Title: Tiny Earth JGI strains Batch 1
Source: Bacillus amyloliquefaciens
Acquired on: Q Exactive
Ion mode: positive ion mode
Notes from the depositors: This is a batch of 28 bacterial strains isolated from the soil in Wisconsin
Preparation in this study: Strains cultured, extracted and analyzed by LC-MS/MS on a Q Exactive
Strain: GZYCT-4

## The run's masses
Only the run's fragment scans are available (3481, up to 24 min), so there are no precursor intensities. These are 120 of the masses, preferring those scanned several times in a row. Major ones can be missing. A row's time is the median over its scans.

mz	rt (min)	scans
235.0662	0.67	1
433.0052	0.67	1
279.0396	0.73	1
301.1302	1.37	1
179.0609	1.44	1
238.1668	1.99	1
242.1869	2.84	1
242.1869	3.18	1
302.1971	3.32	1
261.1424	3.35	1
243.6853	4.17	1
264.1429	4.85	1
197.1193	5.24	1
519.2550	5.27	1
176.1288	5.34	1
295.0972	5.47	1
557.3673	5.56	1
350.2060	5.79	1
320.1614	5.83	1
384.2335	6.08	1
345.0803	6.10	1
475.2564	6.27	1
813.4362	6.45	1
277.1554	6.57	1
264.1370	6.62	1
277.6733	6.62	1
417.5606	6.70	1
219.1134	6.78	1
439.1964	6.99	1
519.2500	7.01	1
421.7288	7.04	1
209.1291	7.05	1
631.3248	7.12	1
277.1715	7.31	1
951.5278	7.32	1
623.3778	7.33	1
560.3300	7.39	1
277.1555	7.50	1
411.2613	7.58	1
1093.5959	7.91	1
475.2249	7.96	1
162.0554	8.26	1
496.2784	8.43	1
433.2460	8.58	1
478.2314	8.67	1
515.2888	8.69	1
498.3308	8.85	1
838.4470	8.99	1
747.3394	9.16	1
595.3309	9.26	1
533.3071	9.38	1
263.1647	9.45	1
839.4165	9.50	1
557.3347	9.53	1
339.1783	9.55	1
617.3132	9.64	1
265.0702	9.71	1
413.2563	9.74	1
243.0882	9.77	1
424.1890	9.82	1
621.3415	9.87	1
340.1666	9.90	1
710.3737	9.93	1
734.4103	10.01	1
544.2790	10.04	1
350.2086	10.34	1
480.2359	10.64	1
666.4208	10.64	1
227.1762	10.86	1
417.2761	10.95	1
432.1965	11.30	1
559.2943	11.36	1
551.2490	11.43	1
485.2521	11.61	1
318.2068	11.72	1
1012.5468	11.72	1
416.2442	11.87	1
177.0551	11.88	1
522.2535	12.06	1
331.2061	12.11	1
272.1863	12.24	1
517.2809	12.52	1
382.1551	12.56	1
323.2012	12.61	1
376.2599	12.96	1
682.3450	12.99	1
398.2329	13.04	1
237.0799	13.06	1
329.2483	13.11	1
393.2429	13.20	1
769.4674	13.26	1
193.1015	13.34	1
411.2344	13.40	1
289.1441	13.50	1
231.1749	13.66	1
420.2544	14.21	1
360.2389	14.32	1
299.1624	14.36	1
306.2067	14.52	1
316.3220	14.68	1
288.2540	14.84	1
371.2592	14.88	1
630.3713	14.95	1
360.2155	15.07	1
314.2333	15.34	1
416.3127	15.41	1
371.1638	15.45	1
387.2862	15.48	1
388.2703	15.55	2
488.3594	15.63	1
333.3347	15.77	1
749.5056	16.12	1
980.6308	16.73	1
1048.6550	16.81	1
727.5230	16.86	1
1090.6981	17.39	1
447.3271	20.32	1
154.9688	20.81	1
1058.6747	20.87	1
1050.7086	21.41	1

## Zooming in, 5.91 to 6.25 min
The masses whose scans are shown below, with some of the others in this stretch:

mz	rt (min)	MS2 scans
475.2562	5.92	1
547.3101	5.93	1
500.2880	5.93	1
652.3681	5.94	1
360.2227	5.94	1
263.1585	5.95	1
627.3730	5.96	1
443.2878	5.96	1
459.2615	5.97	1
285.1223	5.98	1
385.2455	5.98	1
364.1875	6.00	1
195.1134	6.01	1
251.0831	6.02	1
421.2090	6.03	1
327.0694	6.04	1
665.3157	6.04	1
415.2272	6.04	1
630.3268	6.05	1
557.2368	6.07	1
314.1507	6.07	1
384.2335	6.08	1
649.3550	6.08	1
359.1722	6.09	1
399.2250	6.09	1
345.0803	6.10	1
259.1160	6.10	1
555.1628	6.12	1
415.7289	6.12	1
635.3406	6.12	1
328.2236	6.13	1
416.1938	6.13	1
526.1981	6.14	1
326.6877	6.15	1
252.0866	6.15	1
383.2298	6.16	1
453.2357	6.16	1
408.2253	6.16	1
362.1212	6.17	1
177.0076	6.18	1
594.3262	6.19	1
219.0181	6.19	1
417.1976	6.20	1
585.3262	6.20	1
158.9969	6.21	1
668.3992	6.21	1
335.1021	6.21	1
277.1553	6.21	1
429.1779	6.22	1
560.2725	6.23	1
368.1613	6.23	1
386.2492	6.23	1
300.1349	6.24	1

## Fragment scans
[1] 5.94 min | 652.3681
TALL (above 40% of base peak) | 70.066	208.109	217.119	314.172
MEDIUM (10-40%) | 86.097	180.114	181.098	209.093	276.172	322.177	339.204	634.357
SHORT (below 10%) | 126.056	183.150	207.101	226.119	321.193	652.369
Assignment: Ion C30H50N7O9+, likely [M+H]+ of C30H49N7O9; structure open. Likely class: Polypeptides.
Annotated peaks: 70.066 C4H8N+; 86.097 C5H12N+; 126.056 C6H8NO2+; 180.114 C9H14N3O+; 181.098 C9H13N2O2+; 183.150 C10H19N2O+; 208.109 C10H14N3O2+; 209.093 C10H13N2O3+; 217.119 C9H17N2O4+; 226.119 C10H16N3O3+; 276.172 C15H22N3O2+; 314.172 C14H24N3O5+; 322.177 C16H24N3O4+; 634.357 C30H48N7O8+ (H2O lost); 652.369 precursor
Possible structures for C30H49N7O9 [M+H]+ (probability): 16% CC(C)CC(NC(=O)C1CCCN1C(=O)C(N)CCC(N)=O)C(=O)N1CCCC1C(=O)N1CCCC1C(=O)NC(C(=O)O)C(C)O (in silico); 84% none of these

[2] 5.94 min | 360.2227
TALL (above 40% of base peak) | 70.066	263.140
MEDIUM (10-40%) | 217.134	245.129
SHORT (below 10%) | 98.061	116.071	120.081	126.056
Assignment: By mass alone: 120.081 C8H10N+, 116.071 C5H10NO2+.

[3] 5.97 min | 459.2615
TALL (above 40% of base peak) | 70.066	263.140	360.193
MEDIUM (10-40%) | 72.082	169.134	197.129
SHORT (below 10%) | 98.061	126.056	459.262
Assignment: Ion C24H35N4O5+, likely [M+H]+ of C24H34N4O5; structure open. Likely class: Polypeptides.
Annotated peaks: 70.066 C4H8N+; 72.082 C4H10N+; 98.061 C5H8NO+; 126.056 C6H8NO2+; 169.134 C9H17N2O+; 197.129 C10H17N2O2+; 263.140 C14H19N2O3+; 360.193 C19H26N3O4+ (C5H9NO lost); 459.262 precursor
Possible structures for C24H34N4O5 [M+H]+ (probability): 22% CC(C)C(N)C(=O)N1CCCC1C(=O)N1CCCC1C(=O)NC(Cc1ccccc1)C(=O)O (in silico); 78% none of these

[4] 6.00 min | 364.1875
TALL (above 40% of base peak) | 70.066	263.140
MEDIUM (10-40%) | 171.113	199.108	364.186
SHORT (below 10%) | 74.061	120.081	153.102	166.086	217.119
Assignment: Likely Thr-Pro-Phe, CC(O)C(N)C(=O)N1CCCC1C(=O)NC(Cc1ccccc1)C(=O)O or a close isomer (C18H25N3O5, [M+H]+).
Annotated peaks: 70.066 C4H8N+; 74.061 C3H8NO+; 120.081 C8H10N+; 153.102 C8H13N2O+; 166.086 C9H12NO2+; 171.113 C8H15N2O2+; 199.108 C9H15N2O3+; 217.119 C9H17N2O4+; 263.140 C14H19N2O3+; 364.186 precursor

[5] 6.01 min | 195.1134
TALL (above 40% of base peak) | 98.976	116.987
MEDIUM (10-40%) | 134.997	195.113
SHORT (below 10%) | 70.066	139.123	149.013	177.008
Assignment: Tentative composition C10H15N2O2+. May be an in-source fragment. Some main peaks are unassigned, so the spectrum may be mixed.

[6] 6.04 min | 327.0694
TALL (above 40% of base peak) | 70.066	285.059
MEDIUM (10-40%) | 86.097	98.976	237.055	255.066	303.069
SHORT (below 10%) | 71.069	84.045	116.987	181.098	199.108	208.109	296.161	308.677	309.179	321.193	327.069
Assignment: Neutral losses: C2H2O to 285.059. By mass alone: 86.097 C5H12N+, 84.045 C4H6NO+. Possible markers: 86.097 (leucine or isoleucine immonium).

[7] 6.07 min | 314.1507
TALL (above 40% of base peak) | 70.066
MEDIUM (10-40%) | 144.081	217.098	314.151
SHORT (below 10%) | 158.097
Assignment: Tentatively O=C(O)C1Cc2c([nH]c3ccccc23)CN1C(=O)C1CCCN1 or a related isomer (C17H19N3O3, [M+H]+).
Annotated peaks: 70.066 C4H8N+; 144.081 C10H10N+; 158.097 C11H12N+; 217.098 C12H13N2O2+ (C5H7NO lost); 314.151 precursor
Possible structures for C17H19N3O3 [M+H]+ (probability): 50% O=C(O)C1Cc2c([nH]c3ccccc23)CN1C(=O)C1CCCN1; 50% none of these

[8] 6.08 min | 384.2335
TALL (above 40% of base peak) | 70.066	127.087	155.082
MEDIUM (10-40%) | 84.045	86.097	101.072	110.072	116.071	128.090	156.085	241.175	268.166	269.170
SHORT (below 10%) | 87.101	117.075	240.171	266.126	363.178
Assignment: By mass alone: 155.082 C7H11N2O2+, 127.087 C6H11N2O+, 116.071 C5H10NO2+, 110.072 C5H8N3+, 101.072 C4H9N2O+, 86.097 C5H12N+, 84.045 C4H6NO+. Possible markers: 110.072 (histidine immonium), 86.097 (leucine or isoleucine immonium).

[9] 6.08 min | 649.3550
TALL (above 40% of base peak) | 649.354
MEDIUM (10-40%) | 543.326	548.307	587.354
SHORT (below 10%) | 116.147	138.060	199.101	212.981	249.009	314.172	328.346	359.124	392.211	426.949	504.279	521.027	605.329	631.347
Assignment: Tentatively CCC(C)C(NC(=O)C1CCCN1C(=O)C(N)C(C)C)C(=O)NC(C(=O)N1CCCC1C(=O)NC(C(=O)O)C(C)O)C(C)O or a related isomer (C29H50N6O9, [M+Na]+). Likely class: Polypeptides. A better scan would help confirm this.
Annotated peaks: 314.172 C14H24N3O5+; 359.124 C16H20N2NaO6+; 543.326 C25H48N2NaO9+; 548.307 C25H43N5NaO7+; 587.354 C28H48N6NaO6+ (CH2O3 lost); 605.329 C27H46N6NaO8+ (C2H4O lost); 649.354 precursor
Possible structures for C29H50N6O9 [M+Na]+ (probability): 17% CCC(C)C(NC(=O)C1CCCN1C(=O)C(N)C(C)C)C(=O)NC(C(=O)N1CCCC1C(=O)NC(C(=O)O)C(C)O)C(C)O; 83% none of these

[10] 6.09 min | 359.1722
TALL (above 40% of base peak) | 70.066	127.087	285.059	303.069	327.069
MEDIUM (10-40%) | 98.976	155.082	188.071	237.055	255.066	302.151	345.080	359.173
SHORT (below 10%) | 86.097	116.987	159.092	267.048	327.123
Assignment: By mass alone: 159.092 C10H11N2+, 155.082 C7H11N2O2+, 127.087 C6H11N2O+.

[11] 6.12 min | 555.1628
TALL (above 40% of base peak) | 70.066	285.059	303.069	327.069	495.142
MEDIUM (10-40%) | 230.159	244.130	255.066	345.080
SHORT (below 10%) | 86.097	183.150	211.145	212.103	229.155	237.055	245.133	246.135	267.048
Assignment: Neutral losses: C2H4O2 to 495.142. By mass alone: 86.097 C5H12N+. Tentative formulas, best first: C27H27N2O11+, score 0.17.

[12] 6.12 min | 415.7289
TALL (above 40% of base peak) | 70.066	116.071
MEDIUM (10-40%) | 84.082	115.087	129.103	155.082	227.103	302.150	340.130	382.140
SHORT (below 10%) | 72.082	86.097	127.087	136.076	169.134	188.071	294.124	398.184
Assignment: By mass alone: 169.134 C9H17N2O+, 155.082 C7H11N2O2+, 136.076 C8H10NO+, 129.103 C6H13N2O+, 127.087 C6H11N2O+, 116.071 C5H10NO2+, 115.087 C5H11N2O+, 86.097 C5H12N+, 84.082 C5H10N+.

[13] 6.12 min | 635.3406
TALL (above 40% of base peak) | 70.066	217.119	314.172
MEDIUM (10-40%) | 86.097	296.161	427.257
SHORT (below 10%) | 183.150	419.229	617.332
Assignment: Ion C30H47N6O9+, likely [M+H]+ of C30H46N6O9; structure open.
Annotated peaks: 70.066 C4H8N+; 86.097 C5H12N+; 183.150 C10H19N2O+; 217.119 C9H17N2O4+; 296.161 C14H22N3O4+; 314.172 C14H24N3O5+; 419.229 C20H35O9+; 427.257 C20H35N4O6+; 617.332 C30H45N6O8+ (H2O lost)
Possible structures for C30H46N6O9 [M+H]+ (probability): 12% CC(C)CC(NC(=O)C1CCCN1C(=O)C1CCC(=O)N1)C(=O)N1CCCC1C(=O)N1CCCC1C(=O)NC(C(=O)O)C(C)O (in silico); 88% none of these

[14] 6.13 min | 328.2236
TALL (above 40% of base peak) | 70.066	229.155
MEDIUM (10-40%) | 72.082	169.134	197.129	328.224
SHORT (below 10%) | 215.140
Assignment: Tentatively Diprotin B, CC(C)CC(NC(=O)C1CCCN1C(=O)C(N)C(C)C)C(=O)O or a related isomer (C16H29N3O4, [M+H]+). Likely class: Carboxylic acids and derivatives.
Annotated peaks: 70.066 C4H8N+; 72.082 C4H10N+; 169.134 C9H17N2O+; 197.129 C10H17N2O2+; 215.140 C10H19N2O3+; 229.155 C11H21N2O3+ (C5H9NO lost); 328.224 precursor
Possible structures for C16H29N3O4 [M+H]+ (probability): 30% Diprotin B, CC(C)CC(NC(=O)C1CCCN1C(=O)C(N)C(C)C)C(=O)O; 11% CCC(C)C(NC(=O)C1CCCN1C(=O)C(N)C(C)C)C(=O)O; 59% none of these

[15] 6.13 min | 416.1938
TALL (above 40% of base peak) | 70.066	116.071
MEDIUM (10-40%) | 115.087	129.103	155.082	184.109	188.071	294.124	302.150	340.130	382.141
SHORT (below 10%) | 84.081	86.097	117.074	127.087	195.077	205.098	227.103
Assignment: Likely NC(=O)CC(N)C(=O)N1CCCC1C(=O)NC(Cc1c[nH]c2ccccc12)C(=O)O or a close isomer (C20H25N5O5, [M+H]+).
Annotated peaks: 70.066 C4H8N+; 84.081 C5H10N+; 86.097 C5H12N+; 115.087 C5H11N2O+; 116.071 C5H10NO2+; 127.087 C6H11N2O+; 129.103 C6H13N2O+; 155.082 C7H11N2O2+; 184.109 C8H14N3O2+; 188.071 C11H10NO2+; 195.077 C9H11N2O3+; 205.098 C11H13N2O2+; 227.103 C10H15N2O4+; 294.124 C17H16N3O2+; 302.150 C16H20N3O3+; 340.130 C18H18N3O4+ (C2H8N2O lost)

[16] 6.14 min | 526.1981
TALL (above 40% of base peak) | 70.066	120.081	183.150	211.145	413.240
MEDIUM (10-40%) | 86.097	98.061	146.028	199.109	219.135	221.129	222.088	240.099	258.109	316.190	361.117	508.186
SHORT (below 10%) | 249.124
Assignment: By mass alone: 120.081 C8H10N+, 98.061 C5H8NO+, 86.097 C5H12N+. Possible markers: 120.081 (phenylalanine immonium), 86.097 (leucine or isoleucine immonium).

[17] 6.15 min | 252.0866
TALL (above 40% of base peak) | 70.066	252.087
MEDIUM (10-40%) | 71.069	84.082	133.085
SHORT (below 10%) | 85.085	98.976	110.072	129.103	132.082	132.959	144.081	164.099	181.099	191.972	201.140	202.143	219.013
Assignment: By mass alone: 144.081 C10H10N+, 132.082 C9H10N+, 110.072 C5H8N3+, 84.082 C5H10N+. Possible markers: 84.082 (lysine or pipecolate immonium).

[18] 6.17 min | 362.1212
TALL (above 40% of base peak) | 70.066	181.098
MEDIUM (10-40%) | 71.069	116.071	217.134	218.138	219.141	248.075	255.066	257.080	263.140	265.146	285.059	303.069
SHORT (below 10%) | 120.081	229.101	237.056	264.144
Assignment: By mass alone: 120.081 C8H10N+, 116.071 C5H10NO2+.

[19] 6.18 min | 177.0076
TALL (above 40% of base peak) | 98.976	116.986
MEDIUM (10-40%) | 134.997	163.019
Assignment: Reads as calcium adduct ion (CaC4H9O5+).

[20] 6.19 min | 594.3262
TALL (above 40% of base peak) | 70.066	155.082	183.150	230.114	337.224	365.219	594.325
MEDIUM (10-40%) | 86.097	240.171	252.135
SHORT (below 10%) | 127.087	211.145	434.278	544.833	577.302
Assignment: Tentatively CCC(C)C(NC(=O)C1CCCN1C(=O)CNC(=O)C1CCCN1)C(=O)N1CCCC1C(=O)NC(CC(N)=O)C(=O)O or a related isomer (C27H43N7O8, [M+H]+).
Annotated peaks: 70.066 C4H8N+; 86.097 C5H12N+; 127.087 C6H11N2O+; 155.082 C7H11N2O2+; 183.150 C10H19N2O+; 211.145 C11H19N2O2+; 230.114 C9H16N3O4+; 240.171 C12H22N3O2+; 252.135 C12H18N3O3+; 434.278 C22H36N5O4+; 577.302 C27H41N6O8+ (NH3 lost); 594.325 precursor

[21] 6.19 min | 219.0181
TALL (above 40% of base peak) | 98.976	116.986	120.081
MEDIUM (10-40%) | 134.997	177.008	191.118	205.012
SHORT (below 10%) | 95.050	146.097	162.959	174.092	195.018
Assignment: Neutral losses: C2H2O to 177.008.

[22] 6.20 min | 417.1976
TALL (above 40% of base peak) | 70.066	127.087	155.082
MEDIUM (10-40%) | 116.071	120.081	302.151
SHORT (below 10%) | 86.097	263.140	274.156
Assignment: Tentatively NC(=O)CC(N)C(=O)N1CCCC1C(=O)NC(Cc1c[nH]c2ccccc12)C(=O)O or a related isomer (C20H25N5O5, [M+H]+). The selected precursor is its M+1 isotope peak.

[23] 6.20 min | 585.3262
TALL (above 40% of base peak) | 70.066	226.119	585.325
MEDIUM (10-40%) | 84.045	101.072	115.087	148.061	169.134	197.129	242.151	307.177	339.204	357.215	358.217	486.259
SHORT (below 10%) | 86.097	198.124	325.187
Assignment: Tentatively CC(C)CC(NC(=O)C(CCC(N)=O)NC(=O)C1CCCN1C(=O)C(N)C(C)C)C(=O)NC(CCC(=O)O)C(=O)O or a related isomer (C26H44N6O9, [M+H]+). Likely class: Polypeptides.
Annotated peaks: 70.066 C4H8N+; 84.045 C4H6NO+; 86.097 C5H12N+; 101.072 C4H9N2O+; 115.087 C5H11N2O+; 148.061 C5H10NO4+; 169.134 C9H17N2O+; 197.129 C10H17N2O2+; 198.124 C9H16N3O2+; 226.119 C10H16N3O3+; 242.151 C11H20N3O3+; 339.204 C16H27N4O4+; 357.215 C16H29N4O5+; 585.325 precursor
Possible structures for C26H44N6O9 [M+H]+ (probability): 36% CC(C)CC(NC(=O)C(CCC(N)=O)NC(=O)C1CCCN1C(=O)C(N)C(C)C)C(=O)NC(CCC(=O)O)C(=O)O; 64% none of these

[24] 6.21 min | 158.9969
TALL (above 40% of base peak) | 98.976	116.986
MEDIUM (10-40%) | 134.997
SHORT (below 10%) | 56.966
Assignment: Reads as inorganic or metal-containing ion.

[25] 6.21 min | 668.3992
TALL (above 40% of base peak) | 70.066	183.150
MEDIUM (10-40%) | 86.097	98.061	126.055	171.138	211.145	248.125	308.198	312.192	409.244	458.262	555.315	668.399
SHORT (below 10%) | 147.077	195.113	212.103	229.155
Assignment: Tentatively CCC(C)C(N)C(=O)N1CCCC1C(=O)N1CCCC1C(=O)NC(CC(C)C)C(=O)NC(C(=O)NC(CCC(N)=O)C(=O)O)C(C)O or a related isomer (C31H53N7O9, [M+H]+). Likely class: Polypeptides.
Annotated peaks: 70.066 C4H8N+; 86.097 C5H12N+; 98.061 C5H8NO+; 126.055 C6H8NO2+; 147.077 C5H11N2O3+; 171.138 C10H19O2+; 183.150 C10H19N2O+; 195.113 C10H15N2O2+; 211.145 C11H19N2O2+; 212.103 C9H14N3O3+; 229.155 C11H21N2O3+; 248.125 C9H18N3O5+; 308.198 C16H26N3O3+; 312.192 C15H26N3O4+; 409.244 C19H37O9+; 458.262 C20H36N5O7+; 555.315 C25H43N6O8+; 668.399 precursor
Possible structures for C31H53N7O9 [M+H]+ (probability): 19% CCC(C)C(N)C(=O)N1CCCC1C(=O)N1CCCC1C(=O)NC(CC(C)C)C(=O)NC(C(=O)NC(CCC(N)=O)C(=O)O)C(C)O; 81% none of these

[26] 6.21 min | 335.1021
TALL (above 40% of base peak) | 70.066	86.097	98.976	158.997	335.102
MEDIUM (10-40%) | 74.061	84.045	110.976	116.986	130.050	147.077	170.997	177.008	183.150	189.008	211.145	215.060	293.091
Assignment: Neutral losses: C2H2O to 293.091. By mass alone: 147.077 C5H11N2O3+, 130.050 C5H8NO3+, 86.097 C5H12N+. Possible markers: 86.097 (leucine or isoleucine immonium).

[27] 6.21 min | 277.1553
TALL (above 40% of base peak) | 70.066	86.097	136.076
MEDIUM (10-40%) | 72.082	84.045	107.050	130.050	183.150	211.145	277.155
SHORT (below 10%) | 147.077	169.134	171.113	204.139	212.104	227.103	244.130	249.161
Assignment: Tentatively Cyclo(Tyr-Leu), CC(C)CC1NC(=O)C(Cc2ccc(O)cc2)NC1=O or a related isomer (C15H20N2O3, [M+H]+). Likely class: Carboxylic acids and derivatives.
Annotated peaks: 70.066 C4H8N+; 72.082 C4H10N+; 84.045 C4H6NO+; 86.097 C5H12N+; 107.050 C7H7O+; 130.050 C5H8NO3+; 136.076 C8H10NO+; 147.077 C5H11N2O3+; 169.134 C9H17N2O+; 171.113 C8H15N2O2+; 204.139 C13H18NO+ (C2H3NO2 lost); 211.145 C11H19N2O2+ (C4H2O lost); 249.161 C14H21N2O2+ (CO lost); 277.155 precursor
Possible structures for C15H20N2O3 [M+H]+ (probability): 20% Cyclo(Tyr-Leu), CC(C)CC1NC(=O)C(Cc2ccc(O)cc2)NC1=O; 13% CCC(C)C1NC(=O)C(Cc2ccc(O)cc2)NC1=O; 67% none of these

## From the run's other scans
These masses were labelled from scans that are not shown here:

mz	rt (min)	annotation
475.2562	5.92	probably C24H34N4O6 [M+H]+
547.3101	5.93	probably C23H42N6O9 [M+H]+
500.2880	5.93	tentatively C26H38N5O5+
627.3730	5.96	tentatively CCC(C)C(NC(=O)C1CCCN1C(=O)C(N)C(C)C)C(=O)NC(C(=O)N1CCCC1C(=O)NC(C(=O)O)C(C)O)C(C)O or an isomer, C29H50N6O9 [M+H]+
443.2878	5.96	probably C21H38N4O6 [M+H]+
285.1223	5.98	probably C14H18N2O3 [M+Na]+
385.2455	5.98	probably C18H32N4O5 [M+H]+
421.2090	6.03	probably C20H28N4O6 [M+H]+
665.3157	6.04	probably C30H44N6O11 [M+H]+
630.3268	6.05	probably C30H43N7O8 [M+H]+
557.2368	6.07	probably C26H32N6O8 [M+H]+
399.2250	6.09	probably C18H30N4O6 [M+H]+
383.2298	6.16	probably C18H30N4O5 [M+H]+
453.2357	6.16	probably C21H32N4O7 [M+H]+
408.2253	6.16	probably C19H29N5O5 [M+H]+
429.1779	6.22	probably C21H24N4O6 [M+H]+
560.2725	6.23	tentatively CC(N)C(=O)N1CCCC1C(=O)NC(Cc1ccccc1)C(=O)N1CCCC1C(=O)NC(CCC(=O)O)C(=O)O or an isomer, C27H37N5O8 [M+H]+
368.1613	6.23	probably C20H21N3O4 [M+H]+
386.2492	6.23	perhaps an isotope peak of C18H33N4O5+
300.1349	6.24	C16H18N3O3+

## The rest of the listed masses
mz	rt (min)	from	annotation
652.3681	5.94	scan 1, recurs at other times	probably C30H49N7O9 [M+H]+ (perhaps background, or a peak's tail)
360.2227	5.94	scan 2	not assigned
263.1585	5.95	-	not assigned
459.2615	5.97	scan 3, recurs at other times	probably C24H34N4O5 [M+H]+ (perhaps background, or a peak's tail)
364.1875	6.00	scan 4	likely Thr-Pro-Phe or an isomer, C18H25N3O5 [M+H]+
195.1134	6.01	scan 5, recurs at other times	tentatively C10H15N2O2+ (the spectrum may be mixed) (perhaps background, or a peak's tail)
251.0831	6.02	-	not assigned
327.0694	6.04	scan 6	not assigned
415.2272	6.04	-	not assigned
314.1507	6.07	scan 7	tentatively O=C(O)C1Cc2c([nH]c3ccccc23)CN1C(=O)C1CCCN1 or an isomer, C17H19N3O3 [M+H]+
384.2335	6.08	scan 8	not assigned
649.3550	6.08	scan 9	tentatively CCC(C)C(NC(=O)C1CCCN1C(=O)C(N)C(C)C)C(=O)NC(C(=O)N1CCCC1C(=O)NC(C(=O)O)C(C)O)C(C)O or an isomer, C29H50N6O9 [M+Na]+
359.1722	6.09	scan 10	not assigned
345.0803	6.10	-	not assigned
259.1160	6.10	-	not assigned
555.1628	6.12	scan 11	not assigned
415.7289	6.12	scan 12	not assigned
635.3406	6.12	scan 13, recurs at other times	probably C30H46N6O9 [M+H]+ (perhaps background, or a peak's tail)
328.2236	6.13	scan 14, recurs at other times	tentatively Diprotin B or an isomer, C16H29N3O4 [M+H]+ (perhaps background, or a peak's tail)
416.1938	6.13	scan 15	likely NC(=O)CC(N)C(=O)N1CCCC1C(=O)NC(Cc1c[nH]c2ccccc12)C(=O)O or an isomer, C20H25N5O5 [M+H]+
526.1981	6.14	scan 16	not assigned
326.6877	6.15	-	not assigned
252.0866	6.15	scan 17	not assigned
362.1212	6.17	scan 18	not assigned
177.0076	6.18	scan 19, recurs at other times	probably a calcium adduct ion (perhaps background, or a peak's tail)
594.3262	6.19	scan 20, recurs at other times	tentatively CCC(C)C(NC(=O)C1CCCN1C(=O)CNC(=O)C1CCCN1)C(=O)N1CCCC1C(=O)NC(CC(N)=O)C(=O)O or an isomer, C27H43N7O8 [M+H]+ (perhaps background, or a peak's tail)
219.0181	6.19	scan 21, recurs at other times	not assigned (perhaps background, or a peak's tail)
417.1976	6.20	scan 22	perhaps an isotope peak of C20H26N5O5+
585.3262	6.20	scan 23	tentatively CC(C)CC(NC(=O)C(CCC(N)=O)NC(=O)C1CCCN1C(=O)C(N)C(C)C)C(=O)NC(CCC(=O)O)C(=O)O or an isomer, C26H44N6O9 [M+H]+
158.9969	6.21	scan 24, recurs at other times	probably an inorganic or metal-containing ion (perhaps background, or a peak's tail)
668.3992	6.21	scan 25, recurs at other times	tentatively CCC(C)C(N)C(=O)N1CCCC1C(=O)N1CCCC1C(=O)NC(CC(C)C)C(=O)NC(C(=O)NC(CCC(N)=O)C(=O)O)C(C)O or an isomer, C31H53N7O9 [M+H]+ (perhaps background, or a peak's tail)
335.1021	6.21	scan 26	not assigned
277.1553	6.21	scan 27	tentatively Cyclo(Tyr-Leu) or an isomer, C15H20N2O3 [M+H]+